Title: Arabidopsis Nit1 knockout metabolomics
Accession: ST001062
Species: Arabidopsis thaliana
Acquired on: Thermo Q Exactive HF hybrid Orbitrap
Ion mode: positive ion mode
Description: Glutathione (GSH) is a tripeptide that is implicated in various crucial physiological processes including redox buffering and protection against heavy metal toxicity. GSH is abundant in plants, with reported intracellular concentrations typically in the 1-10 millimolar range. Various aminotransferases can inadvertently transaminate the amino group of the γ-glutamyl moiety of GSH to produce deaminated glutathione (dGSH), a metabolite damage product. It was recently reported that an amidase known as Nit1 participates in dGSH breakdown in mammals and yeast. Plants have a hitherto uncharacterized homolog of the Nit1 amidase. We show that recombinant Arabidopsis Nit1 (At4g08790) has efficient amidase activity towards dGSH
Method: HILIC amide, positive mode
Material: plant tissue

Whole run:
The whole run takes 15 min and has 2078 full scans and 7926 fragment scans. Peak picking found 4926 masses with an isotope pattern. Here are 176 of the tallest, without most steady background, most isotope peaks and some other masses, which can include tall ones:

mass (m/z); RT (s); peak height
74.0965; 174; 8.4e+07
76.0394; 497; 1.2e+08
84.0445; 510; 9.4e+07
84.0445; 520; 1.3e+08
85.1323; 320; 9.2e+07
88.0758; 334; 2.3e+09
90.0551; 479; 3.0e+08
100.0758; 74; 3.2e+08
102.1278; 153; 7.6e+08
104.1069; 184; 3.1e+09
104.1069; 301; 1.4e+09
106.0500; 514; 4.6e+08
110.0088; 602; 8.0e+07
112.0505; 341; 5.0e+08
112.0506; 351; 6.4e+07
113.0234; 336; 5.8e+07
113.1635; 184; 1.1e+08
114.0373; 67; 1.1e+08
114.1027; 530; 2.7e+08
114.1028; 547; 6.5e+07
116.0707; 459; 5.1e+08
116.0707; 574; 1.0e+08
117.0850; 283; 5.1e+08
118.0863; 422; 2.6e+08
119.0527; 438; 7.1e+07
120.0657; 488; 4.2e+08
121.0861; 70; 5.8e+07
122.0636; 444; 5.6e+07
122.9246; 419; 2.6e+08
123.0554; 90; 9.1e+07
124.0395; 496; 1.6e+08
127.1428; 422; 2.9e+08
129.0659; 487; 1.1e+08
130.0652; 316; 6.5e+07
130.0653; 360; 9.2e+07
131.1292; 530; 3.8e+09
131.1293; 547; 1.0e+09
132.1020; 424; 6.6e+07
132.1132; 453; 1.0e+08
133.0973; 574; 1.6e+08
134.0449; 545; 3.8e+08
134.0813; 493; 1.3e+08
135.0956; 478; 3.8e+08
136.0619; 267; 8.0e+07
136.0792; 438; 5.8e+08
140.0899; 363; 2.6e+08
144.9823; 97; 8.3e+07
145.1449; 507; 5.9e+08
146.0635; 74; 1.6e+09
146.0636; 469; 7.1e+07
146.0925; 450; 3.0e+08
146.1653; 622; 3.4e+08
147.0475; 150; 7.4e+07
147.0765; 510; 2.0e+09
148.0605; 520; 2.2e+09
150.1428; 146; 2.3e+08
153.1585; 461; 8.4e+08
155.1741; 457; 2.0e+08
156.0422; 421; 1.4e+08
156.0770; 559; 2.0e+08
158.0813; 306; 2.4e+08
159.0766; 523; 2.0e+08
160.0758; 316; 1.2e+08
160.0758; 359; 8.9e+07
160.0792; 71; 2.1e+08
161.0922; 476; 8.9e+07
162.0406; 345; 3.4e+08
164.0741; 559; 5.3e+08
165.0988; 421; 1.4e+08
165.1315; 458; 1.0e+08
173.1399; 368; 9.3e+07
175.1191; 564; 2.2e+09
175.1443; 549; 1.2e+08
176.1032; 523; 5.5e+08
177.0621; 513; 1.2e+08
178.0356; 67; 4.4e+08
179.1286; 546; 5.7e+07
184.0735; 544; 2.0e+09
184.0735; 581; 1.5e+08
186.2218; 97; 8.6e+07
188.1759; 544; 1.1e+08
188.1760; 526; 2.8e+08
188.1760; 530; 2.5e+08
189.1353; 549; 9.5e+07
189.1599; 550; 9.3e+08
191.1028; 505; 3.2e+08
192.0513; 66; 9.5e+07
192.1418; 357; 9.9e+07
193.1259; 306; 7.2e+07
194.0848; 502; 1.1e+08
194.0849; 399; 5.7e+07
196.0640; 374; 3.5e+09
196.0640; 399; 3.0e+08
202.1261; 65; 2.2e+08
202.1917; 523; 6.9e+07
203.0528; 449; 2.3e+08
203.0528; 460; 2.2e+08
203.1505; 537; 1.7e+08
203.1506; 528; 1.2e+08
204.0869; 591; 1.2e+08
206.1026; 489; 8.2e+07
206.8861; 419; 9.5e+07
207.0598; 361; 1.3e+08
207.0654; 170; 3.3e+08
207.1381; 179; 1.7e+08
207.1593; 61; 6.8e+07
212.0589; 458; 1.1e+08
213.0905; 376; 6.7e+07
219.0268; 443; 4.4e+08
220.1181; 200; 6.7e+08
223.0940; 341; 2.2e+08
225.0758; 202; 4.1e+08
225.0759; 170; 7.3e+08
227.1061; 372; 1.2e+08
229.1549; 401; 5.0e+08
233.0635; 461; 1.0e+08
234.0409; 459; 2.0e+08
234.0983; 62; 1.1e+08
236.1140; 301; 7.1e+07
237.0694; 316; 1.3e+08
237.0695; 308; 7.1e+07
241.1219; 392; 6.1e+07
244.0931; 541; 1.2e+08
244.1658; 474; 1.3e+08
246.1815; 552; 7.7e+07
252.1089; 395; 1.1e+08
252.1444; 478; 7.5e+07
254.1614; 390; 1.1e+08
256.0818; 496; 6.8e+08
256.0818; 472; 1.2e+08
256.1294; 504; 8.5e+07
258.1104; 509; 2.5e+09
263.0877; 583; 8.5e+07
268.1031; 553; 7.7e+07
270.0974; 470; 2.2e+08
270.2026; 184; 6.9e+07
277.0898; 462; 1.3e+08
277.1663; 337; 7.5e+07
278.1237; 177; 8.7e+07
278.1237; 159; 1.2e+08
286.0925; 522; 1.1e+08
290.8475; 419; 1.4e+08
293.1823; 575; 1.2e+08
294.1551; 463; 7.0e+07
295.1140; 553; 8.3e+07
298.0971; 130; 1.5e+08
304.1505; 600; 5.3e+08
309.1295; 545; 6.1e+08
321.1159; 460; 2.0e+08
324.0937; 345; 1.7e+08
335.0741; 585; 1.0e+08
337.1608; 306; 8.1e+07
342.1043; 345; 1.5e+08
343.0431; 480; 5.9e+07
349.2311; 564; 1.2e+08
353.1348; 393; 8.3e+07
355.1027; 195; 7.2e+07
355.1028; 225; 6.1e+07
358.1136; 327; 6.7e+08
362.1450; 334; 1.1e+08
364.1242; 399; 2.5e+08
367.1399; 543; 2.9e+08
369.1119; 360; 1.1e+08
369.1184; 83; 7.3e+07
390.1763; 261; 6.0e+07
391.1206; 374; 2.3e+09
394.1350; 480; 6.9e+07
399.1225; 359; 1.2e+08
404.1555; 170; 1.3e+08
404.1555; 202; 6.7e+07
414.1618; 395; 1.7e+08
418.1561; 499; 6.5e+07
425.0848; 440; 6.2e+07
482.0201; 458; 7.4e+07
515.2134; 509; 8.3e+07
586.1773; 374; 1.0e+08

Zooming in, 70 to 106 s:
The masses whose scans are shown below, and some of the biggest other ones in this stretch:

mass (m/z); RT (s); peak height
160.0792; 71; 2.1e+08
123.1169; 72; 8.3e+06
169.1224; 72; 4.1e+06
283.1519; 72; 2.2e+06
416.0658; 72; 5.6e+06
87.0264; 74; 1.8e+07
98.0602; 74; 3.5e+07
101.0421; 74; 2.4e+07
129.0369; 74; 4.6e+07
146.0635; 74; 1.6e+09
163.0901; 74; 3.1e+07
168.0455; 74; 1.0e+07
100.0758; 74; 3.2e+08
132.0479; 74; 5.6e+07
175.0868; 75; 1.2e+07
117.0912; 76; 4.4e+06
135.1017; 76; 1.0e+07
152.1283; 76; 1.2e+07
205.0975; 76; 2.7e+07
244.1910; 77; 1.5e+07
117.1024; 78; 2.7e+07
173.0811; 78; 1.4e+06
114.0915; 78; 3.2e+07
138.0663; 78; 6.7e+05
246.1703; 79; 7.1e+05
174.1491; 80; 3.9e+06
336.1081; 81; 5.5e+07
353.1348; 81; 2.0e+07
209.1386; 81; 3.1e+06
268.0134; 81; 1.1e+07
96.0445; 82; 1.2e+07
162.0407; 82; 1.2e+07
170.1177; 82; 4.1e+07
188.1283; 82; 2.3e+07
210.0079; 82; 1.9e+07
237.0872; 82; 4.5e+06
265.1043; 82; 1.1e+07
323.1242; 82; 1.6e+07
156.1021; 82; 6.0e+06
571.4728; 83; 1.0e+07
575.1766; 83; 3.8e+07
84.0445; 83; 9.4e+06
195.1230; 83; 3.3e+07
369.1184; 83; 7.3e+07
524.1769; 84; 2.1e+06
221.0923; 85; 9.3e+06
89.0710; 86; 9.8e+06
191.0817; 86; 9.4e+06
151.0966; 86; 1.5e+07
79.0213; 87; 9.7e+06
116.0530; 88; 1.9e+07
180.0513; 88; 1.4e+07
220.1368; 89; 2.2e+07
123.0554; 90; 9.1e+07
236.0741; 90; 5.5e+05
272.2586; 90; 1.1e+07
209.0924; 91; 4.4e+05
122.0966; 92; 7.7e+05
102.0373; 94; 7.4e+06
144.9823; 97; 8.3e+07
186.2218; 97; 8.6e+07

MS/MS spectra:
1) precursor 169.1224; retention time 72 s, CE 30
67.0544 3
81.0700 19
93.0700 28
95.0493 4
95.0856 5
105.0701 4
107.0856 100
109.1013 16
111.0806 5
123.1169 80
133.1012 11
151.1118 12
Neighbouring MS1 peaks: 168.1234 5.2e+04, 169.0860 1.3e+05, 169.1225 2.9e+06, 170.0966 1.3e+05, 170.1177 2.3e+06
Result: Ion formula C10H17O2+; adduct and structure open.
Fragment ions: 81.0700: C6H9+; 93.0700: C7H9+; 95.0856: C7H11+; 107.0856: C8H11+; 109.1013: C8H13+; 111.0806: C7H11O+; 123.1169: C9H15+; 133.1012: C10H13+; 151.1118: C10H15O+

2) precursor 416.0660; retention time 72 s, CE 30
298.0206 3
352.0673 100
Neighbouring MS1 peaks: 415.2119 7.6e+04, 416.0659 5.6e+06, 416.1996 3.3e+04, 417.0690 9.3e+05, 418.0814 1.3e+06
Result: C17H22NO5S3+; most likely C17H21NO5S3 as [M+H]+. No structure assigned. Likely class: Benzene and substituted derivatives.
Fragment ions: 352.0673: C16H18NO4S2+

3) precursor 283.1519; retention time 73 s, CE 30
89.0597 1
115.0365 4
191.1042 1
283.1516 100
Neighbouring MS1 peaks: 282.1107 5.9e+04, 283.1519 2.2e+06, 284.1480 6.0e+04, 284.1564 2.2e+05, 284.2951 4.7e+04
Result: C13H24NaO5+; most likely C13H24O5 as [M+Na]+. No structure assigned.
Fragment ions: 89.0597: C4H9O2+; 115.0365: C3H8NaO3+; 191.1042: C10H16NaO2+; 283.1516: precursor

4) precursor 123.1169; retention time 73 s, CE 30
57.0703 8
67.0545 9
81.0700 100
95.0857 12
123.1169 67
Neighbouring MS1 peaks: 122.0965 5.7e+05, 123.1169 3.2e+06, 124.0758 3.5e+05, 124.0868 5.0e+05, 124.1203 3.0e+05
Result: Ion formula C9H15+; adduct and structure open.
Fragment ions: 57.0703: C4H9+; 67.0545: C5H7+; 81.0700: C6H9+; 95.0857: C7H11+; 123.1169: precursor

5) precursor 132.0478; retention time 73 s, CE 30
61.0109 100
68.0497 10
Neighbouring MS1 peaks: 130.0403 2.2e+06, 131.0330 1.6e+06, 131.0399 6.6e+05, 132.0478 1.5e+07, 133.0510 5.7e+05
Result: Ion formula C5H10NOS+; adduct and structure open. May be an in-source fragment.
Fragment ions: 61.0109: C2H5S+; 68.0497: C4H6N+

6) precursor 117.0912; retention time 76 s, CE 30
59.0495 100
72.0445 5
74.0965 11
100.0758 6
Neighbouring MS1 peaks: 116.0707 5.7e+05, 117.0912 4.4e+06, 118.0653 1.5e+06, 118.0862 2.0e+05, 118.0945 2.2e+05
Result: Ion formula C6H13O2+; adduct and structure open.
Fragment ions: 59.0495: C3H7O+

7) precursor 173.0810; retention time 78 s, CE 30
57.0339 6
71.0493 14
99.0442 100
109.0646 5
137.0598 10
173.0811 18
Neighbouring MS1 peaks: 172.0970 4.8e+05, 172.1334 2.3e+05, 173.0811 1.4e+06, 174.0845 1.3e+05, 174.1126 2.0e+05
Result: Ion formula C8H13O4+; adduct and structure open.
Fragment ions: 57.0339: C3H5O+; 71.0493: C4H7O+; 99.0442: C5H7O2+; 109.0646: C7H9O+; 137.0598: C8H9O2+; 173.0811: precursor

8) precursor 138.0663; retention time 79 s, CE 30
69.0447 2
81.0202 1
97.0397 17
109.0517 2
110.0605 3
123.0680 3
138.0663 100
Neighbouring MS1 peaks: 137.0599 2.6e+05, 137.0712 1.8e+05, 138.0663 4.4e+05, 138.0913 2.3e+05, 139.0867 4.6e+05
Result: Ion formula C6H8N3O+; adduct and structure open.
Fragment ions: 69.0447: C3H5N2+; 97.0397: C4H5N2O+; 138.0663: precursor

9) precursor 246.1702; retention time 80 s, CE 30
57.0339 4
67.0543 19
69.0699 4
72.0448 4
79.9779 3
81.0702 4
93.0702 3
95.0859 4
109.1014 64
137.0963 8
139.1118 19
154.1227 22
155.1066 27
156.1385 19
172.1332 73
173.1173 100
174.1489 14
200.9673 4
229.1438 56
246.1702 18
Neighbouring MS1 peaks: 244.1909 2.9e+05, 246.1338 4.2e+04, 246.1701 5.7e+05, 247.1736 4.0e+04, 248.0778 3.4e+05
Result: Ion formula C12H24NO4+; adduct and structure open.
Fragment ions: 57.0339: C3H5O+; 67.0543: C5H7+; 81.0702: C6H9+; 109.1014: C8H13+; 137.0963: C9H13O+; 139.1118: C9H15O+; 154.1227: C9H16NO+; 155.1066: C9H15O2+; 156.1385: C9H18NO+; 172.1332: C9H18NO2+; 173.1173: C9H17O3+; 174.1489: C9H20NO2+; 229.1438: C12H21O4+; 246.1702: precursor

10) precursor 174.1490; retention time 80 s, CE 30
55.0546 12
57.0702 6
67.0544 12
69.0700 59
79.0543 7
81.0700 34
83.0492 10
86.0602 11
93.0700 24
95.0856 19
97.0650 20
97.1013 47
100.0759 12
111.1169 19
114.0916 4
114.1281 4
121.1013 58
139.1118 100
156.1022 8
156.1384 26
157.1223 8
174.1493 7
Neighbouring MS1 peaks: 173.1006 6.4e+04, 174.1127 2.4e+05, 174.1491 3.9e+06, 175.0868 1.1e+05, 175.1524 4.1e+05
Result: Ion formula C9H20NO2+; adduct and structure open. Likely class: Fatty Acyls.
Fragment ions: 55.0546: C4H7+; 57.0702: C4H9+; 67.0544: C5H7+; 69.0700: C5H9+; 79.0543: C6H7+; 81.0700: C6H9+; 83.0492: C5H7O+; 86.0602: C4H8NO+; 93.0700: C7H9+; 95.0856: C7H11+; 97.0650: C6H9O+; 97.1013: C7H13+; 100.0759: C5H10NO+; 111.1169: C8H15+; 114.1281: C7H16N+; 121.1013: C9H13+; 139.1118: C9H15O+; 156.1384: C9H18NO+; 157.1223: C9H17O2+; 174.1493: precursor

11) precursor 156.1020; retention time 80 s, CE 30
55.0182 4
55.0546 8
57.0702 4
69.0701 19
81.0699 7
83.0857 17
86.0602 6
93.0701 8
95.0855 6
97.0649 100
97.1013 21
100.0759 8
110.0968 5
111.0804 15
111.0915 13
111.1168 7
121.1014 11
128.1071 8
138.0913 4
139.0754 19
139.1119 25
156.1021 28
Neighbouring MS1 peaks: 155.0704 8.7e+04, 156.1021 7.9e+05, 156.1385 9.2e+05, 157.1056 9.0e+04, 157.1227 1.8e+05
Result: Ion formula C8H14NO2+; adduct and structure open.
Fragment ions: 55.0182: C3H3O+; 55.0546: C4H7+; 57.0702: C4H9+; 69.0701: C5H9+; 81.0699: C6H9+; 83.0857: C6H11+; 86.0602: C4H8NO+; 93.0701: C7H9+; 95.0855: C7H11+; 97.0649: C6H9O+; 97.1013: C7H13+; 100.0759: C5H10NO+; 110.0968: C7H12N+; 111.0804: C7H11O+; 128.1071: C7H14NO+; 138.0913: C8H12NO+; 139.0754: C8H11O2+; 156.1021: precursor

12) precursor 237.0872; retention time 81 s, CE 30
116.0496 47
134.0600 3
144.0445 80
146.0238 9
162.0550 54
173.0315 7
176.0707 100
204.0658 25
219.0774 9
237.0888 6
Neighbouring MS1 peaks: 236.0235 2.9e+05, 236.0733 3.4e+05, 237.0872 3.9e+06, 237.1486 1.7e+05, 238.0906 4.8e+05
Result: C11H13N2O4+; most likely C11H12N2O4 as [M+H]+. No structure assigned.
Fragment ions: 116.0496: C8H6N+; 144.0445: C9H6NO+; 162.0550: C9H8NO2+; 176.0707: C10H10NO2+; 219.0774: C11H11N2O3+; 237.0888: precursor
Structure candidates for C11H12N2O4 [M+H]+, most likely first: 2-[(3S)-2,3-dihydroxy-4-methoxyindol-3-yl]acetamide, COc1cccc2c1C(O)(CC(N)=O)C(O)=N2: 0.18; CON1C(=O)C(O)(CC(N)=O)c2ccccc21 (in silico): 0.06; other: 0.76

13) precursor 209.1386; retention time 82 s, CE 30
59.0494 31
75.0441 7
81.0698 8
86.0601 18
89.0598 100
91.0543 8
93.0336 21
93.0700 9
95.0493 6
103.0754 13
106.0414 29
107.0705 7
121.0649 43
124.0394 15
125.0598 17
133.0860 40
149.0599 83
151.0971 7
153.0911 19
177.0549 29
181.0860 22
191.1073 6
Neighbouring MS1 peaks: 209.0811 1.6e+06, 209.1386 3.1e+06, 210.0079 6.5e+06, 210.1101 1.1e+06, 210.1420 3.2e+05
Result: C9H21O5+; most likely C9H20O5 as [M+H]+. No structure assigned.
Fragment ions: 59.0494: C3H7O+; 75.0441: C3H7O2+; 81.0698: C6H9+; 89.0598: C4H9O2+; 91.0543: C7H7+; 93.0336: C6H5O+; 93.0700: C7H9+; 95.0493: C6H7O+; 103.0754: C5H11O2+; 107.0705: C4H11O3+; 121.0649: C8H9O+; 125.0598: C7H9O2+; 133.0860: C6H13O3+; 151.0971: C6H15O4+

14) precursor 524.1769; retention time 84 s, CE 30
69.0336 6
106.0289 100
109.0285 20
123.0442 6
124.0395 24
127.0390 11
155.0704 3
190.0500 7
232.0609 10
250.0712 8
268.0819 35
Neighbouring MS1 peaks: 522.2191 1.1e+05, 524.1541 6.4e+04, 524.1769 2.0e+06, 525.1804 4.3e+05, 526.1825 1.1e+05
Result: Ion formula C24H30NO12+; adduct and structure open. Likely class: Organooxygen compounds.
Fragment ions: 69.0336: C4H5O+; 106.0289: C6H4NO+; 109.0285: C6H5O2+; 123.0442: C7H7O2+; 124.0395: C6H6NO2+; 127.0390: C6H7O3+; 190.0500: C10H8NO3+; 232.0609: C12H10NO4+; 250.0712: C12H12NO5+; 268.0819: C12H14NO6+

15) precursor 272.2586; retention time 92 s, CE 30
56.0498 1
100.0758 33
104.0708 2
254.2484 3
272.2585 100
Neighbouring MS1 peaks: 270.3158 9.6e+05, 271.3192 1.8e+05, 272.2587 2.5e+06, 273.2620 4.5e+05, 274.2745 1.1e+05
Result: C16H34NO2+; most likely C16H33NO2 as [M+H]+. No structure assigned.
Fragment ions: 100.0758: C5H10NO+; 104.0708: C4H10NO2+; 254.2484: C16H32NO+; 272.2585: precursor
Structure candidates for C16H33NO2 [M+H]+, most likely first: 4-dodecyl-4-oxidomorpholin-4-ium, CCCCCCCCCCCC[N+]1([O-])CCOCC1: 0.23; other: 0.77

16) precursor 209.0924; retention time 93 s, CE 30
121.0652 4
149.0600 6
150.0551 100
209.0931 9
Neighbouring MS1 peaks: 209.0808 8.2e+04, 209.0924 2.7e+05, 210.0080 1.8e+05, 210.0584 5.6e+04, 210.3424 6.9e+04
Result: Tentative composition C10H13N2O3+.
Fragment ions: 121.0652: C8H9O+; 149.0600: C9H9O2+; 150.0551: C8H8NO2+; 209.0931: precursor

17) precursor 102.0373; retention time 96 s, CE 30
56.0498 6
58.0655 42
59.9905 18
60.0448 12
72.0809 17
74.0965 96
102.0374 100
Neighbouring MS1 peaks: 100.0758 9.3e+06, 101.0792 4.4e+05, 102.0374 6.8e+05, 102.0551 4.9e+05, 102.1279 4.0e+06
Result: C4H8NS+; most likely C4H7NS as [M+H]+. No structure assigned. The spectrum may be mixed.

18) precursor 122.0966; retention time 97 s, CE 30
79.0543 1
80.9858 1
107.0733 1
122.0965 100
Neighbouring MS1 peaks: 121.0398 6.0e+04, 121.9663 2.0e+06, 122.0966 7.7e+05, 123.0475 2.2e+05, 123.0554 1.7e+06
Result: C8H12N+; most likely C8H11N as [M+H]+. No structure assigned. The spectrum may be mixed.
Fragment ions: 79.0543: C6H7+; 107.0733: C7H9N+•; 122.0965: precursor
Structure candidates for C8H11N [M+H]+, most likely first: 2,5-Xylidine, Cc1ccc(C)c(N)c1: 0.34; 3,5-Xylidine, Cc1cc(C)cc(N)c1: 0.12; 2,4,6-Trimethylpyridine, Cc1cc(C)nc(C)c1: 0.08; 2,4-Dimethylaniline, Cc1ccc(N)c(C)c1: 0.07; other: 0.39

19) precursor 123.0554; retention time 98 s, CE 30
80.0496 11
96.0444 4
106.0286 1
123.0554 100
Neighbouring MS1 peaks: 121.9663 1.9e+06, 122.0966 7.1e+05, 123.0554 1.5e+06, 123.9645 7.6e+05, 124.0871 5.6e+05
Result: Likely Nicotinamide, NC(=O)c1cccnc1 or a close isomer (C6H6N2O, [M+H]+). Likely class: Pyridines and derivatives.
Fragment ions: 80.0496: C5H6N+; 96.0444: C5H6NO+; 106.0286: C6H4NO+; 123.0554: precursor
Structure candidates for C6H6N2O [M+H]+, most likely first: Nicotinamide, NC(=O)c1cccnc1: 0.44; other: 0.56

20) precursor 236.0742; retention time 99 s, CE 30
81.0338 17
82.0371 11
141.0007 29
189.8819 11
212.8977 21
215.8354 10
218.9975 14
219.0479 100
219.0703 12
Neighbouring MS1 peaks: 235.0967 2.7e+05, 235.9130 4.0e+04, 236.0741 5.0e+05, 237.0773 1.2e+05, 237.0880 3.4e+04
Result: Tentative composition C12H14NO2S+.
Fragment ions: 81.0338: C5H5O+; 141.0007: C6H5O2S+; 219.0479: C12H11O2S+

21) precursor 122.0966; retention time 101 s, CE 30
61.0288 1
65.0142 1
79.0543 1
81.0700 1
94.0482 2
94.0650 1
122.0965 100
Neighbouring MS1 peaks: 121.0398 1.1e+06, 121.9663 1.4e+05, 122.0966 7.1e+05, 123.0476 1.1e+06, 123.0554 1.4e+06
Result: Ion formula C8H12N+; adduct and structure open.

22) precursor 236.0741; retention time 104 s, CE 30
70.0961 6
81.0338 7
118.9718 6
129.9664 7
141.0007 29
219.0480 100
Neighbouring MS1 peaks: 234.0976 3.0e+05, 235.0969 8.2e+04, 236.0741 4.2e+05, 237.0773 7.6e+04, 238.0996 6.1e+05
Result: Tentative composition C12H14NO2S+.
Fragment ions: 81.0338: C5H5O+; 141.0007: C6H5O2S+; 219.0480: C12H11O2S+

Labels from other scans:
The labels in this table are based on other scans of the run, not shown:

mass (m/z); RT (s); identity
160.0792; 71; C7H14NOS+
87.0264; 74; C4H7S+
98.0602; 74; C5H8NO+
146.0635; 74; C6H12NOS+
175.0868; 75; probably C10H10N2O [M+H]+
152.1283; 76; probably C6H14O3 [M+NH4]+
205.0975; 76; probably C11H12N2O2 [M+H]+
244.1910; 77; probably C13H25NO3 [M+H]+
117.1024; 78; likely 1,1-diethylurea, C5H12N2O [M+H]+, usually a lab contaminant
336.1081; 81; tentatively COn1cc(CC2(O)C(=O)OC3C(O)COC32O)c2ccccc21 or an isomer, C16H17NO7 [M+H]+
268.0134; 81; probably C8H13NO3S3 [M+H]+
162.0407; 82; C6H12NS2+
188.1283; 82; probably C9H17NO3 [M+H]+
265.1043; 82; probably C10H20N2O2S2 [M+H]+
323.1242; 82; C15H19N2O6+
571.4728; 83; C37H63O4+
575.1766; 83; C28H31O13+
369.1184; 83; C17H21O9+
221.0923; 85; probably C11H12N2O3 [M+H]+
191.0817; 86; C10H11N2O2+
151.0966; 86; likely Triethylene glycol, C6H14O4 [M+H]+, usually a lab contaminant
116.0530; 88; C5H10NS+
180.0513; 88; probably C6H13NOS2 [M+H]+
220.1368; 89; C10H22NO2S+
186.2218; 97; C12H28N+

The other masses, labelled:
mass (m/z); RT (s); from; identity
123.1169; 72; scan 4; C9H15+
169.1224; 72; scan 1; C10H17O2+
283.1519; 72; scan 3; probably C13H24O5 [M+Na]+
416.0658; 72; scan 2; probably C17H21NO5S3 [M+H]+
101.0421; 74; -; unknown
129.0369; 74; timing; probably [M+H-NH3]+ of the molecule that gives 146.0635 (C6H11NOS)
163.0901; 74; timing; probably [M+NH4]+ of the molecule that gives 146.0635 (C6H11NOS)
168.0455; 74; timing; probably [M+Na]+ of the molecule that gives 146.0635 (C6H11NOS)
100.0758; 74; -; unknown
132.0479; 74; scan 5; C5H10NOS+
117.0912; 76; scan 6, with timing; probably [M+H-H2O]+ of the molecule that gives 152.1283 (C6H14O3)
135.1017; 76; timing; probably [M+H]+ of the molecule that gives 152.1283 (C6H14O3)
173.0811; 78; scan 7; C8H13O4+
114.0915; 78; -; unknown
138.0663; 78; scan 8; C6H8N3O+
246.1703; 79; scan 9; C12H24NO4+
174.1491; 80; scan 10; C9H20NO2+
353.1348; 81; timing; probably [M+NH4]+ of the molecule that gives 336.1081 (tentatively COn1cc(CC2(O)C(=O)OC3C(O)COC32O)c2ccccc21 or an isomer)
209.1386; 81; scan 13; probably C9H20O5 [M+H]+
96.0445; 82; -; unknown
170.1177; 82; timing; probably [M+H-H2O]+ of the molecule that gives 188.1283 (C9H17NO3)
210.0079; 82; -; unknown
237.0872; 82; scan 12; probably C11H12N2O4 [M+H]+
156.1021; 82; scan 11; C8H14NO2+
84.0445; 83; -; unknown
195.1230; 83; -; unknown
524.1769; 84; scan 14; C24H30NO12+
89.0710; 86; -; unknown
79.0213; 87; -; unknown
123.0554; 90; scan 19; likely Nicotinamide or an isomer, C6H6N2O [M+H]+
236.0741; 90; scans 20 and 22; tentatively C12H14NO2S+
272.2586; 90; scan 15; probably C16H33NO2 [M+H]+
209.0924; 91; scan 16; tentatively C10H13N2O3+
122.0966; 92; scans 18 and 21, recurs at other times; probably C8H11N [M+H]+ (the spectrum may be mixed) (perhaps background, or a peak's tail)
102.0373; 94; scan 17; probably C4H7NS [M+H]+ (the spectrum may be mixed)
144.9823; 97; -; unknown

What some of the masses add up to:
- At 74 s, 4 masses probably come from one molecule, C6H11NOS: 146.0635 [M+H]+, 168.0455 [M+Na]+, 163.0901 [M+NH4]+ and 129.0369 [M+H-NH3]+.
- At 76 s, 3 masses probably come from one molecule, C6H14O3: 152.1283 [M+NH4]+, 135.1017 [M+H]+ and 117.0912 [M+H-H2O]+.
- At 81 s, 2 masses probably come from one molecule, tentatively COn1cc(CC2(O)C(=O)OC3C(O)COC32O)c2ccccc21 or an isomer (C16H17NO7): 336.1081 [M+H]+ and 353.1348 [M+NH4]+.
- At 82 s, 2 masses probably come from one molecule, C9H17NO3: 188.1283 [M+H]+ and 170.1177 [M+H-H2O]+.